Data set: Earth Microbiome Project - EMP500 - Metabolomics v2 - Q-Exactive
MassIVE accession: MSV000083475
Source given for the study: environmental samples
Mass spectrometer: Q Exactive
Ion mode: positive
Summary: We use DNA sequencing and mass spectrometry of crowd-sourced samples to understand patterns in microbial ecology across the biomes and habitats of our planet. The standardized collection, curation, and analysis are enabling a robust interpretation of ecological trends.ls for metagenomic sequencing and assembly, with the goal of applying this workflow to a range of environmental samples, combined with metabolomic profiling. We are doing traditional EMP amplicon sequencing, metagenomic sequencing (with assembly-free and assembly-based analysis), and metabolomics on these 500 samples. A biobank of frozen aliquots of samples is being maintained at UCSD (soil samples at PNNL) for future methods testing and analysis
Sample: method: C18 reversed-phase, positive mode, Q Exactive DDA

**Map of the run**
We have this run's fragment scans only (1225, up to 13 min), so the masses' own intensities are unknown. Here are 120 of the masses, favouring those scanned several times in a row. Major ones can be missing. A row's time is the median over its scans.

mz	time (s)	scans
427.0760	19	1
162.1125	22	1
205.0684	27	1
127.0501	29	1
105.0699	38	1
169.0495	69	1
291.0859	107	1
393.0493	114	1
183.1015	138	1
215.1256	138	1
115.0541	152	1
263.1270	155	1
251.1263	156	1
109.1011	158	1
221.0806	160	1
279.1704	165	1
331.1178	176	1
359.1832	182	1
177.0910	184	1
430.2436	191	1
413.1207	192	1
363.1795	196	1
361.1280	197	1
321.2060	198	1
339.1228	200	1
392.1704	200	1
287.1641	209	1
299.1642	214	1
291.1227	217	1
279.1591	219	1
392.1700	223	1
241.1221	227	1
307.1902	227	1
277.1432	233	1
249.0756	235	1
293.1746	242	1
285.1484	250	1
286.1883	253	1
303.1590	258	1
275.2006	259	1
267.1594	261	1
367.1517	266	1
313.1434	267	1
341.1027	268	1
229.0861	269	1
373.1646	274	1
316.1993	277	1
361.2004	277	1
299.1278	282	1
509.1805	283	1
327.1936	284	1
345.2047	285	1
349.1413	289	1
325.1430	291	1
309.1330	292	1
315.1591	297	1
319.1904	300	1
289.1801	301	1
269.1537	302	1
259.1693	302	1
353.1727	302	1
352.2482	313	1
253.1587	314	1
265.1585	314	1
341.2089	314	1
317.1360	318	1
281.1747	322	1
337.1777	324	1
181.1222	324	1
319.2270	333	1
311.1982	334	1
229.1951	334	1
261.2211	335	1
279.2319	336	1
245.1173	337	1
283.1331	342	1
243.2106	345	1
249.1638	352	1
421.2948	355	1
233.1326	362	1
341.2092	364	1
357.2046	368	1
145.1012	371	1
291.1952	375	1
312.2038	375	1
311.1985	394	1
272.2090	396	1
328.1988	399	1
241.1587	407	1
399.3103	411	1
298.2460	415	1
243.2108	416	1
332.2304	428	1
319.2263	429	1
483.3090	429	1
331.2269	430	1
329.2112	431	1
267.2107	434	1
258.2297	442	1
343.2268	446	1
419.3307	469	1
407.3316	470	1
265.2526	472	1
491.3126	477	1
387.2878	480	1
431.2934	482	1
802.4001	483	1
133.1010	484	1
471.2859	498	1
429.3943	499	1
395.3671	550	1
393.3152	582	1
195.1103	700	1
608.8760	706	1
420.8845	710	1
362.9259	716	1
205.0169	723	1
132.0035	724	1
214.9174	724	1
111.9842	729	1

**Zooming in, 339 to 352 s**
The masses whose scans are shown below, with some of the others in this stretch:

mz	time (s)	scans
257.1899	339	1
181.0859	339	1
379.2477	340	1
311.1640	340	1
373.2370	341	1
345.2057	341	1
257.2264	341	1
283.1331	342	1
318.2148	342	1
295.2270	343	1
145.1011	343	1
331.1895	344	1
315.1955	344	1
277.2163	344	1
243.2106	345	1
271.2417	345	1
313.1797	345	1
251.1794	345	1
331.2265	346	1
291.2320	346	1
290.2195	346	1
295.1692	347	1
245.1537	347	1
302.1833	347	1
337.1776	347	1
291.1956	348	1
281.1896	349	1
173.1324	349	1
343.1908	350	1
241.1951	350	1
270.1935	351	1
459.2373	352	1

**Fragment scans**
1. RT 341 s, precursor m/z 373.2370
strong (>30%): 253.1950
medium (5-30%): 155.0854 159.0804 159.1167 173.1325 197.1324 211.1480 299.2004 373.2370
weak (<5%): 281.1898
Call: The ion is C23H33O4+. Estimated probability 0.99. Class: Prenol lipids.
Peak formulas, by exact mass:
373.2370: C23H33O4+ (precursor)
299.2004: C20H27O2+ (loss of C3H6O2)
281.1898: C20H25O+ (loss of C3H8O3)
253.1950: C19H25+ (loss of C4H8O4)
211.1480: C16H19+ (loss of C7H14O4)
197.1324: C15H17+ (loss of C8H16O4)
173.1325: C13H17+
159.0804: C11H11O+
155.0854: C12H11+

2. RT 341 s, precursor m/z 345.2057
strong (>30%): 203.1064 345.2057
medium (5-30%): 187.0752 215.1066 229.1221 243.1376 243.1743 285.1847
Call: Likely formula C21H28O4 ([M+H]+, ion C21H29O4+). Estimated probability 0.99.
Peak formulas, by exact mass:
345.2057: C21H29O4+ (precursor)
285.1847: C19H25O2+ (loss of C2H4O2)
243.1743: C17H23O+ (loss of C4H6O3)
243.1376: C16H19O2+ (loss of C5H10O2)
229.1221: C15H17O2+ (loss of C6H12O2)
215.1066: C14H15O2+ (loss of C7H14O2)
203.1064: C13H15O2+ (loss of C8H14O2)
187.0752: C12H11O2+ (loss of C9H18O2)
Chance of each structure for C21H28O4 [M+H]+:
13% COC(=O)C1(C)CCCC2(C)c3cc(O)c(C(C)C)cc3C(=O)CC12
10% COC(=O)C1(C)CCCC2(C)c3cc(OC)c(C(C)=O)cc3CCC12
5% COC(=O)C1(C)CCCC2(C)c3ccc(C(C)C)cc3OC(=O)CC12
72% none of these

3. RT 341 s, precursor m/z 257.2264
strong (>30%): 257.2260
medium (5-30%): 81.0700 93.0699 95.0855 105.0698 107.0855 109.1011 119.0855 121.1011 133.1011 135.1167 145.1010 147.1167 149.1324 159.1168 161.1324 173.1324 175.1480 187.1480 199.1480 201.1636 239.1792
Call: The ion is C19H29+. Estimated probability 1.00.
Peak formulas, by exact mass:
257.2260: C19H29+ (precursor)
201.1636: C15H21+ (loss of C4H8)
199.1480: C15H19+ (loss of C4H10)
187.1480: C14H19+ (loss of C5H10)
175.1480: C13H19+ (loss of C6H10)
173.1324: C13H17+ (loss of C6H12)
161.1324: C12H17+ (loss of C7H12)
149.1324: C11H17+ (loss of C8H12)
135.1167: C10H15+ (loss of C9H14)
119.0855: C9H11+ (loss of C10H18)
109.1011: C8H13+ (loss of C11H16)
107.0855: C8H11+ (loss of C11H18)
105.0698: C8H9+ (loss of C11H20)
95.0855: C7H11+ (loss of C12H18)
93.0699: C7H9+ (loss of C12H20)
81.0700: C6H9+ (loss of C13H20)
Chance of each structure:
12% Androstane-3,17-diol, CC12CCC3C(CCC4CC(O)CCC43C)C1CCC2O as [M+H-2H2O]+
9% CC12CCCC1C1CC=C3CC(O)CCC3(C)C1CC2 as [M+H-H2O]+
9% CC12CCCC=C1CCC1C2CCC2(C)C(O)CCC12 as [M+H-H2O]+
70% none of these

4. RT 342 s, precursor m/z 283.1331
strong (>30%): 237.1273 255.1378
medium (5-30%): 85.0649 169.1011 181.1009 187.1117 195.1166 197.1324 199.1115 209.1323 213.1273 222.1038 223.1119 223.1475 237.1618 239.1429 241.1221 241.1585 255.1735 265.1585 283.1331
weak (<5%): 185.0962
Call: The ion is C18H19O3+. Estimated probability 1.00.
Peak formulas, by exact mass:
283.1331: C18H19O3+ (precursor)
255.1378: C17H19O2+ (loss of CO)
241.1221: C16H17O2+ (loss of C2H2O)
239.1429: C17H19O+ (loss of CO2)
237.1273: C17H17O+ (loss of CH2O2)
223.1119: C16H15O+ (loss of C2H4O2)
222.1038: C16H14O+•
213.1273: C15H17O+ (loss of C3H2O2)
209.1323: C16H17+ (loss of C2H2O3)
199.1115: C14H15O+ (loss of C4H4O2)
197.1324: C15H17+ (loss of C3H2O3)
195.1166: C15H15+ (loss of C3H4O3)
187.1117: C13H15O+ (loss of C5H4O2)
185.0962: C13H13O+ (loss of C5H6O2)
181.1009: C14H13+ (loss of C4H6O3)
169.1011: C13H13+ (loss of C5H6O3)
85.0649: C5H9O+ (loss of C13H10O2)

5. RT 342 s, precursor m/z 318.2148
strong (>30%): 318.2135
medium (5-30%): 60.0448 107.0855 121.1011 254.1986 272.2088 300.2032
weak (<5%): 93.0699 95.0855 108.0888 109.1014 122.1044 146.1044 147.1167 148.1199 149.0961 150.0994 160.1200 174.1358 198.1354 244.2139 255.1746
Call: The ion is C20H29O3+. The selected precursor is its M+1 isotope peak.

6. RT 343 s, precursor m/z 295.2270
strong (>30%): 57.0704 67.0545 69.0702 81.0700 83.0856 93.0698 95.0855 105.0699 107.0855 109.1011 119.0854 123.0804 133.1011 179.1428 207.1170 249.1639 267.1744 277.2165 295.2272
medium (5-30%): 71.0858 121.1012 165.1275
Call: The ion is C18H31O3+. Estimated probability 0.99.
Peak formulas, by exact mass:
295.2272: C18H31O3+ (precursor)
277.2165: C18H29O2+ (loss of H2O)
179.1428: C12H19O+ (loss of C6H12O2)
165.1275: C11H17O+ (loss of C7H14O2)
123.0804: C8H11O+ (loss of C10H20O2)
119.0854: C9H11+ (loss of C9H20O3)
109.1011: C8H13+ (loss of C10H18O3)
107.0855: C8H11+ (loss of C10H20O3)
105.0699: C8H9+ (loss of C10H22O3)
95.0855: C7H11+
93.0698: C7H9+
83.0856: C6H11+
81.0700: C6H9+
71.0858: C5H11+
69.0702: C5H9+
67.0545: C5H7+
57.0704: C4H9+

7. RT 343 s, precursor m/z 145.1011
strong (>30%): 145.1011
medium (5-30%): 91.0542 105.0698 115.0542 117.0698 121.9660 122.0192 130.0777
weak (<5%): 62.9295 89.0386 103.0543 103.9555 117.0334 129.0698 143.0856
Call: The ion is C11H13+. Estimated probability 1.00.
Peak formulas, by exact mass:
130.0777: C10H10+•
129.0698: C10H9+ (loss of CH4)
117.0698: C9H9+ (loss of C2H4)
115.0542: C9H7+ (loss of C2H6)
105.0698: C8H9+ (loss of C3H4)
103.0543: C8H7+ (loss of C3H6)
91.0542: C7H7+ (loss of C4H6)
89.0386: C7H5+ (loss of C4H8)

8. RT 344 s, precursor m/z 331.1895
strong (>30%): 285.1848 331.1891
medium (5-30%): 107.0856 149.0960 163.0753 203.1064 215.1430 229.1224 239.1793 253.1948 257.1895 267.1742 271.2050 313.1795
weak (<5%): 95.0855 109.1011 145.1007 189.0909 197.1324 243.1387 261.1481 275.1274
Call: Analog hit: 7-hydroxy-1,4a-dimethyl-9-oxo-7-propan-2-yl-2,3,4,4b,5,6,10,10a-octahydrophenanthrene-1-carboxylic acid | CC(C)C1(O)C=C2C(=O)CC3C(C)(C(=O)O)CCCC3(C)C2CC1 | [M+H-H2O]+ | delta +13.9793 | +O -H2. 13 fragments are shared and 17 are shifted. That gives C20H27O4+. The link is tentative.
Peak formulas, by exact mass:
331.1891: C20H27O4+ (precursor)
313.1795: C20H25O3+ (loss of H2O)
285.1848: C19H25O2+ (loss of CH2O2)
275.1274: C16H19O4+ (loss of C4H8)
267.1742: C19H23O+ (loss of CH2O2 + H2O)
261.1481: C16H21O3+ (loss of C4H6O)
257.1895: C18H25O+ (loss of C2H2O3)
253.1948: C19H25+ (loss of CH2O4)
243.1387: C16H19O2+ (loss of C4H8O2)
229.1224: C15H17O2+ (loss of C5H10O2)
215.1430: C15H19O+ (loss of C5H8O3)
203.1064: C13H15O2+ (loss of C7H12O2)
197.1324: C15H17+ (loss of C5H10O4)
189.0909: C12H13O2+ (loss of C8H14O2)
163.0753: C10H11O2+ (loss of C10H16O2)
149.0960: C10H13O+ (loss of C10H14O3)
109.1011: C8H13+
107.0856: C8H11+
95.0855: C7H11+

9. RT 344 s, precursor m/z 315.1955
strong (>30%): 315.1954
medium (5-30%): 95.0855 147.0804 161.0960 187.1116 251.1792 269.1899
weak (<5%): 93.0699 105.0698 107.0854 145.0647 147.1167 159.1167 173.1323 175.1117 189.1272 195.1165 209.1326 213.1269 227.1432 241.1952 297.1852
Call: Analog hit: 7-hydroxy-1,4a-dimethyl-9-oxo-7-propan-2-yl-2,3,4,4b,5,6,10,10a-octahydrophenanthrene-1-carboxylic acid | CC(C)C1(O)C=C2C(=O)CC3C(C)(C(=O)O)CCCC3(C)C2CC1 | [M+H-H2O]+ | delta -2.0157 | -H2. 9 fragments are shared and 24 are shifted. That gives C20H27O3+. The formula is firmer than the structure.
Peak formulas, by exact mass:
315.1954: C20H27O3+ (precursor)
297.1852: C20H25O2+ (loss of H2O)
269.1899: C19H25O+ (loss of CH2O2)
251.1792: C19H23+ (loss of CH2O2 + H2O)
241.1952: C18H25+ (loss of C2H2O3)
227.1432: C16H19O+ (loss of C4H8O2)
213.1269: C15H17O+ (loss of C5H10O2)
209.1326: C16H17+ (loss of C4H10O3)
195.1165: C15H15+ (loss of C5H12O3)
189.1272: C13H17O+ (loss of C7H10O2)
187.1116: C13H15O+ (loss of C7H12O2)
175.1117: C12H15O+ (loss of C8H12O2)
173.1323: C13H17+ (loss of C7H10O3)
161.0960: C11H13O+ (loss of C9H14O2)
147.0804: C10H11O+ (loss of C10H16O2)
145.0647: C10H9O+ (loss of C10H18O2)
107.0854: C8H11+
105.0698: C8H9+
95.0855: C7H11+
93.0699: C7H9+

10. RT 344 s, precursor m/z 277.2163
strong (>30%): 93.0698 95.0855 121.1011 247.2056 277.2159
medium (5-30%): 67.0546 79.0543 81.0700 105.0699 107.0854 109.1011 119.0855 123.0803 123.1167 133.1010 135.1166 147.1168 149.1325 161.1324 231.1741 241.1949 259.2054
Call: The ion is C18H29O2+. Estimated probability 1.00.
Peak formulas, by exact mass:
277.2159: C18H29O2+ (precursor)
259.2054: C18H27O+ (loss of H2O)
247.2056: C17H27O+ (loss of CH2O)
241.1949: C18H25+ (loss of 2 H2O)
231.1741: C16H23O+ (loss of C2H6O)
161.1324: C12H17+ (loss of C6H12O2)
149.1325: C11H17+ (loss of C7H12O2)
135.1166: C10H15+ (loss of C8H14O2)
123.1167: C9H15+ (loss of C9H14O2)
123.0803: C8H11O+ (loss of C10H18O)
119.0855: C9H11+ (loss of C9H18O2)
109.1011: C8H13+ (loss of C10H16O2)
107.0854: C8H11+ (loss of C10H18O2)
105.0699: C8H9+ (loss of C10H20O2)
95.0855: C7H11+ (loss of C11H18O2)
93.0698: C7H9+ (loss of C11H20O2)
81.0700: C6H9+ (loss of C12H20O2)
79.0543: C6H7+ (loss of C12H22O2)
67.0546: C5H7+

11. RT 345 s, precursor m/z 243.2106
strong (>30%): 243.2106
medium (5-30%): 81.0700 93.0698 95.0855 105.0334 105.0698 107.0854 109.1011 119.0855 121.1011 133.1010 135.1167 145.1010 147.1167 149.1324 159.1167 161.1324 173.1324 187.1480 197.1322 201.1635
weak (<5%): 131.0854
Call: The ion is C18H27+. Estimated probability 1.00.
Peak formulas, by exact mass:
243.2106: C18H27+ (precursor)
201.1635: C15H21+ (loss of C3H6)
187.1480: C14H19+ (loss of C4H8)
173.1324: C13H17+ (loss of C5H10)
161.1324: C12H17+ (loss of C6H10)
149.1324: C11H17+ (loss of C7H10)
135.1167: C10H15+ (loss of C8H12)
119.0855: C9H11+ (loss of C9H16)
109.1011: C8H13+ (loss of C10H14)
107.0854: C8H11+ (loss of C10H16)
105.0698: C8H9+ (loss of C10H18)
95.0855: C7H11+ (loss of C11H16)
93.0698: C7H9+ (loss of C11H18)
81.0700: C6H9+ (loss of C12H18)
Chance of each structure:
6% CC(=CCO)C1=CC2=C(CCCC1)CCCC2(C)C as [M+H-H2O]+
4% CC1=CCC2(O)C(C)(C)C3CC1C2(C)CC3=C(C)C as [M+H-H2O]+
3% C=C1C=C2CCC3CCCC2(C3C)C2C1C2(C)C as [M+H]+
87% none of these

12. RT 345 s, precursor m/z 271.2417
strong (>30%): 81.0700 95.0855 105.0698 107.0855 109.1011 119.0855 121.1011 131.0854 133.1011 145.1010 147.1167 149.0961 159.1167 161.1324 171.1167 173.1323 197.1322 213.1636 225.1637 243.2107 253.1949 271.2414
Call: The ion is C20H31+. Estimated probability 1.00.
Peak formulas, by exact mass:
271.2414: C20H31+ (precursor)
243.2107: C18H27+ (loss of C2H4)
213.1636: C16H21+ (loss of C4H10)
173.1323: C13H17+ (loss of C7H14)
171.1167: C13H15+ (loss of C7H16)
161.1324: C12H17+ (loss of C8H14)
119.0855: C9H11+ (loss of C11H20)
109.1011: C8H13+ (loss of C12H18)
107.0855: C8H11+ (loss of C12H20)
105.0698: C8H9+ (loss of C12H22)
95.0855: C7H11+ (loss of C13H20)
81.0700: C6H9+ (loss of C14H22)

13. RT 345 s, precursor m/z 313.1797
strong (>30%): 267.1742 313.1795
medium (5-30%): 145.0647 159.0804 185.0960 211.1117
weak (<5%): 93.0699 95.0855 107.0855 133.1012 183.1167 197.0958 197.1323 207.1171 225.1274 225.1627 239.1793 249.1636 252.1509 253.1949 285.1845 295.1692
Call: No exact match. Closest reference: 7-hydroxy-1,4a-dimethyl-9-oxo-7-propan-2-yl-2,3,4,4b,5,6,10,10a-octahydrophenanthrene-1-carboxylic acid, CC(C)C1(O)C=C2C(=O)CC3C(C)(C(=O)O)CCCC3(C)C2CC1 ([M+H-H2O]+ 317.2111), shifted by -4.0313 (-H4). (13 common, 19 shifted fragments) Ion formula C20H25O3+. Treat the relationship as a lead only.
Peak formulas, by exact mass:
313.1795: C20H25O3+ (precursor)
295.1692: C20H23O2+ (loss of H2O)
267.1742: C19H23O+ (loss of CH2O2)
249.1636: C19H21+ (loss of CH2O2 + H2O)
239.1793: C18H23+ (loss of C2H2O3)
225.1274: C16H17O+ (loss of C4H8O2)
211.1117: C15H15O+ (loss of C5H10O2)
207.1171: C16H15+ (loss of C4H10O3)
197.1323: C15H17+ (loss of C5H8O3)
197.0958: C14H13O+ (loss of C6H12O2)
185.0960: C13H13O+ (loss of C7H12O2)
183.1167: C14H15+ (loss of C6H10O3)
159.0804: C11H11O+ (loss of C9H14O2)
145.0647: C10H9O+ (loss of C10H16O2)
107.0855: C8H11+
95.0855: C7H11+
93.0699: C7H9+

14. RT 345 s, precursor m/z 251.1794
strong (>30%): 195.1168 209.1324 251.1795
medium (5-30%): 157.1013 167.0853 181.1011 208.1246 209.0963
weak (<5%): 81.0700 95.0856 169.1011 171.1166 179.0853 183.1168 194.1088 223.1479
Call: The ion is C19H23+. Estimated probability 0.94.
Peak formulas, by exact mass:
251.1795: C19H23+ (precursor)
223.1479: C17H19+ (loss of C2H4)
209.1324: C16H17+ (loss of C3H6)
195.1168: C15H15+ (loss of C4H8)
183.1168: C14H15+ (loss of C5H8)
181.1011: C14H13+ (loss of C5H10)
179.0853: C14H11+ (loss of C5H12)
171.1166: C13H15+ (loss of C6H8)
169.1011: C13H13+ (loss of C6H10)
167.0853: C13H11+ (loss of C6H12)
157.1013: C12H13+ (loss of C7H10)
95.0856: C7H11+ (loss of C12H12)
81.0700: C6H9+ (loss of C13H14)

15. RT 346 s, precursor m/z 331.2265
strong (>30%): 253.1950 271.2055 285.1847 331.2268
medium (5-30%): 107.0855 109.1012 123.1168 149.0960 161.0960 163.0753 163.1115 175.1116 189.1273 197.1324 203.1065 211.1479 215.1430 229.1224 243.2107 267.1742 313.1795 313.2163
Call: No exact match. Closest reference: 7-hydroxy-1,4a-dimethyl-9-oxo-7-propan-2-yl-2,3,4,4b,5,6,10,10a-octahydrophenanthrene-1-carboxylic acid, CC(C)C1(O)C=C2C(=O)CC3C(C)(C(=O)O)CCCC3(C)C2CC1 ([M+H-H2O]+ 317.2111), shifted by +14.0157 (+CH2). 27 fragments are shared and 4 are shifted. That gives C21H31O3+. Treat the relationship as a lead only.
Peak formulas, by exact mass:
331.2268: C21H31O3+ (precursor)
313.2163: C21H29O2+ (loss of H2O)
285.1847: C19H25O2+ (loss of C2H6O)
271.2055: C19H27O+ (loss of C2H4O2)
253.1950: C19H25+ (loss of C2H6O3)
243.2107: C18H27+ (loss of C3H4O3)
215.1430: C15H19O+ (loss of C6H12O2)
211.1479: C16H19+ (loss of C5H12O3)
197.1324: C15H17+ (loss of C6H14O3)
189.1273: C13H17O+ (loss of C8H14O2)
175.1116: C12H15O+ (loss of C9H16O2)
163.1115: C11H15O+ (loss of C10H16O2)
161.0960: C11H13O+ (loss of C10H18O2)
149.0960: C10H13O+ (loss of C11H18O2)
123.1168: C9H15+
109.1012: C8H13+
107.0855: C8H11+

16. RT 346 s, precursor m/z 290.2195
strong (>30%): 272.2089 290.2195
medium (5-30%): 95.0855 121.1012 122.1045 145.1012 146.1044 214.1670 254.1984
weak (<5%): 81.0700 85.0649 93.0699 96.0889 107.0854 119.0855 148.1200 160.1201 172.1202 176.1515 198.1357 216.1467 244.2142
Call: The ion is C19H29O2+. The selected precursor is its M+1 isotope peak.

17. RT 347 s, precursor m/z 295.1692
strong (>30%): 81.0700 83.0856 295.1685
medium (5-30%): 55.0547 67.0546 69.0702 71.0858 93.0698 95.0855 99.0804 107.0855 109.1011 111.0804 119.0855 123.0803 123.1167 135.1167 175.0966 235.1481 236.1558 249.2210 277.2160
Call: The ion is C20H23O2+. Estimated probability 0.97.
Peak formulas, by exact mass:
295.1685: C20H23O2+ (precursor)
236.1558: C18H20+•
235.1481: C18H19+ (loss of C2H4O2)
135.1167: C10H15+ (loss of C10H8O2)
123.1167: C9H15+ (loss of C11H8O2)
123.0803: C8H11O+ (loss of C12H12O)
119.0855: C9H11+ (loss of C11H12O2)
111.0804: C7H11O+ (loss of C13H12O)
109.1011: C8H13+ (loss of C12H10O2)
107.0855: C8H11+ (loss of C12H12O2)
99.0804: C6H11O+ (loss of C14H12O)
95.0855: C7H11+
93.0698: C7H9+
83.0856: C6H11+
81.0700: C6H9+
71.0858: C5H11+
69.0702: C5H9+
67.0546: C5H7+
55.0547: C4H7+

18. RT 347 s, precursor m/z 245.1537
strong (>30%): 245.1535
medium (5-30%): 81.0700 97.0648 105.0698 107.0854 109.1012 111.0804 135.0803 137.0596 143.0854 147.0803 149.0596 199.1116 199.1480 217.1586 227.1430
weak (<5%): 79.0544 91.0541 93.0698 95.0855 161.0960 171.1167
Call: The ion is C16H21O2+. Estimated probability 0.98.
Peak formulas, by exact mass:
245.1535: C16H21O2+ (precursor)
227.1430: C16H19O+ (loss of H2O)
217.1586: C15H21O+ (loss of CO)
199.1480: C15H19+ (loss of CH2O2)
199.1116: C14H15O+ (loss of C2H6O)
171.1167: C13H15+ (loss of C3H6O2)
161.0960: C11H13O+ (loss of C5H8O)
149.0596: C9H9O2+ (loss of C7H12)
147.0803: C10H11O+ (loss of C6H10O)
143.0854: C11H11+ (loss of C5H10O2)
137.0596: C8H9O2+ (loss of C8H12)
135.0803: C9H11O+ (loss of C7H10O)
111.0804: C7H11O+ (loss of C9H10O)
109.1012: C8H13+ (loss of C8H8O2)
107.0854: C8H11+ (loss of C8H10O2)
105.0698: C8H9+ (loss of C8H12O2)
97.0648: C6H9O+ (loss of C10H12O)
95.0855: C7H11+ (loss of C9H10O2)
93.0698: C7H9+ (loss of C9H12O2)
91.0541: C7H7+ (loss of C9H14O2)
81.0700: C6H9+ (loss of C10H12O2)
79.0544: C6H7+ (loss of C10H14O2)

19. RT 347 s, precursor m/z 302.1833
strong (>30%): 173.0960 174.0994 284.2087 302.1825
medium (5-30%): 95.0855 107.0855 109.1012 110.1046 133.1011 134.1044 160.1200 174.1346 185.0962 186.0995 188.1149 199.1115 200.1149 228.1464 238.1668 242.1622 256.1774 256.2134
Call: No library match. Formula: undetermined. Precursor loses CH2O2 to 256.1774, C2H4O2 to 242.1622. By mass alone: 174.1346 C6H16N5O+, 109.1012 C8H13+, 107.0855 C8H11+, 95.0855 C7H11+.

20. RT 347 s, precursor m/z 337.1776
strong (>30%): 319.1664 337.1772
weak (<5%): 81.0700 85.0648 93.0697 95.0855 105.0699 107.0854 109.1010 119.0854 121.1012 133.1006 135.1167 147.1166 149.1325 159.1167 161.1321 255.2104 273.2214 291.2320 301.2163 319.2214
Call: Likely formula C20H26O3 ([M+Na]+, ion C20H26NaO3+). Estimated probability 0.84.
Peak formulas, by exact mass:
337.1772: C20H26NaO3+ (precursor)
319.1664: C20H24NaO2+ (loss of H2O)
161.1321: C12H17+ (loss of C8H9NaO3)
149.1325: C11H17+ (loss of C9H9NaO3)
135.1167: C10H15+
119.0854: C9H11+
109.1010: C8H13+
107.0854: C8H11+
105.0699: C8H9+
95.0855: C7H11+
93.0697: C7H9+
85.0648: C5H9O+
81.0700: C6H9+

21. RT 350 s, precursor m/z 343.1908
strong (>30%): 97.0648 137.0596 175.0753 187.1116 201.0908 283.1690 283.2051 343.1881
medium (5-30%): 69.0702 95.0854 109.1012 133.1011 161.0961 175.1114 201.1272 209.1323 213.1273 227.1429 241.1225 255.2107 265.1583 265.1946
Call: Best ion formula, uncertain: C21H27O4+. Estimated probability 0.82.
Peak formulas, by exact mass:
343.1881: C21H27O4+ (precursor)
283.1690: C19H23O2+ (loss of C2H4O2)
265.1946: C20H25+ (loss of CH2O4)
265.1583: C19H21O+ (loss of C2H6O3)
255.2107: C19H27+ (loss of C2O4)
241.1225: C16H17O2+ (loss of C5H10O2)
227.1429: C16H19O+ (loss of C5H8O3)
213.1273: C15H17O+ (loss of C6H10O3)
209.1323: C16H17+ (loss of C5H10O4)
201.1272: C14H17O+ (loss of C7H10O3)
201.0908: C13H13O2+ (loss of C8H14O2)
187.1116: C13H15O+ (loss of C8H12O3)
175.1114: C12H15O+ (loss of C9H12O3)
175.0753: C11H11O2+ (loss of C10H16O2)
161.0961: C11H13O+ (loss of C10H14O3)
137.0596: C8H9O2+
109.1012: C8H13+
97.0648: C6H9O+
95.0854: C7H11+
69.0702: C5H9+

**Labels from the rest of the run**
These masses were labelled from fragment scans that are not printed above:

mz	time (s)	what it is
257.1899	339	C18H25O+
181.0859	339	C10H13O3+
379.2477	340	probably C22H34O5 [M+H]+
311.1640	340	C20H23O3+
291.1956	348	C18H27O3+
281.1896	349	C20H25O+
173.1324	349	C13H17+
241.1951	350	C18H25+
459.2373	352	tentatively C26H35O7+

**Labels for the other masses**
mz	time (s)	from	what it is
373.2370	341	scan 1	C23H33O4+
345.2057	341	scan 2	probably C21H28O4 [M+H]+
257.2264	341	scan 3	C19H29+
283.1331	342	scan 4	C18H19O3+
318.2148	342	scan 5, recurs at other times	perhaps an isotope peak of C20H29O3+ (perhaps background, or a peak's tail)
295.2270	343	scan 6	C18H31O3+
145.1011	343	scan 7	C11H13+
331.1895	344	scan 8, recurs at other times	C20H27O4+ (perhaps background, or a peak's tail)
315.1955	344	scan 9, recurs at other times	C20H27O3+ (perhaps background, or a peak's tail)
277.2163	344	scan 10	C18H29O2+
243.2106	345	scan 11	C18H27+
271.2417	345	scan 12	C20H31+
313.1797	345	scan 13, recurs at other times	C20H25O3+ (perhaps background, or a peak's tail)
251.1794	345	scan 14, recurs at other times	C19H23+ (perhaps background, or a peak's tail)
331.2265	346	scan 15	C21H31O3+
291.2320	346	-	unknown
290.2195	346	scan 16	perhaps an isotope peak of C19H29O2+
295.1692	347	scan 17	C20H23O2+
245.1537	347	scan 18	C16H21O2+
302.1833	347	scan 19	unknown
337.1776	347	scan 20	probably C20H26O3 [M+Na]+
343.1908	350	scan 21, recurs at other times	tentatively C21H27O4+ (perhaps background, or a peak's tail)
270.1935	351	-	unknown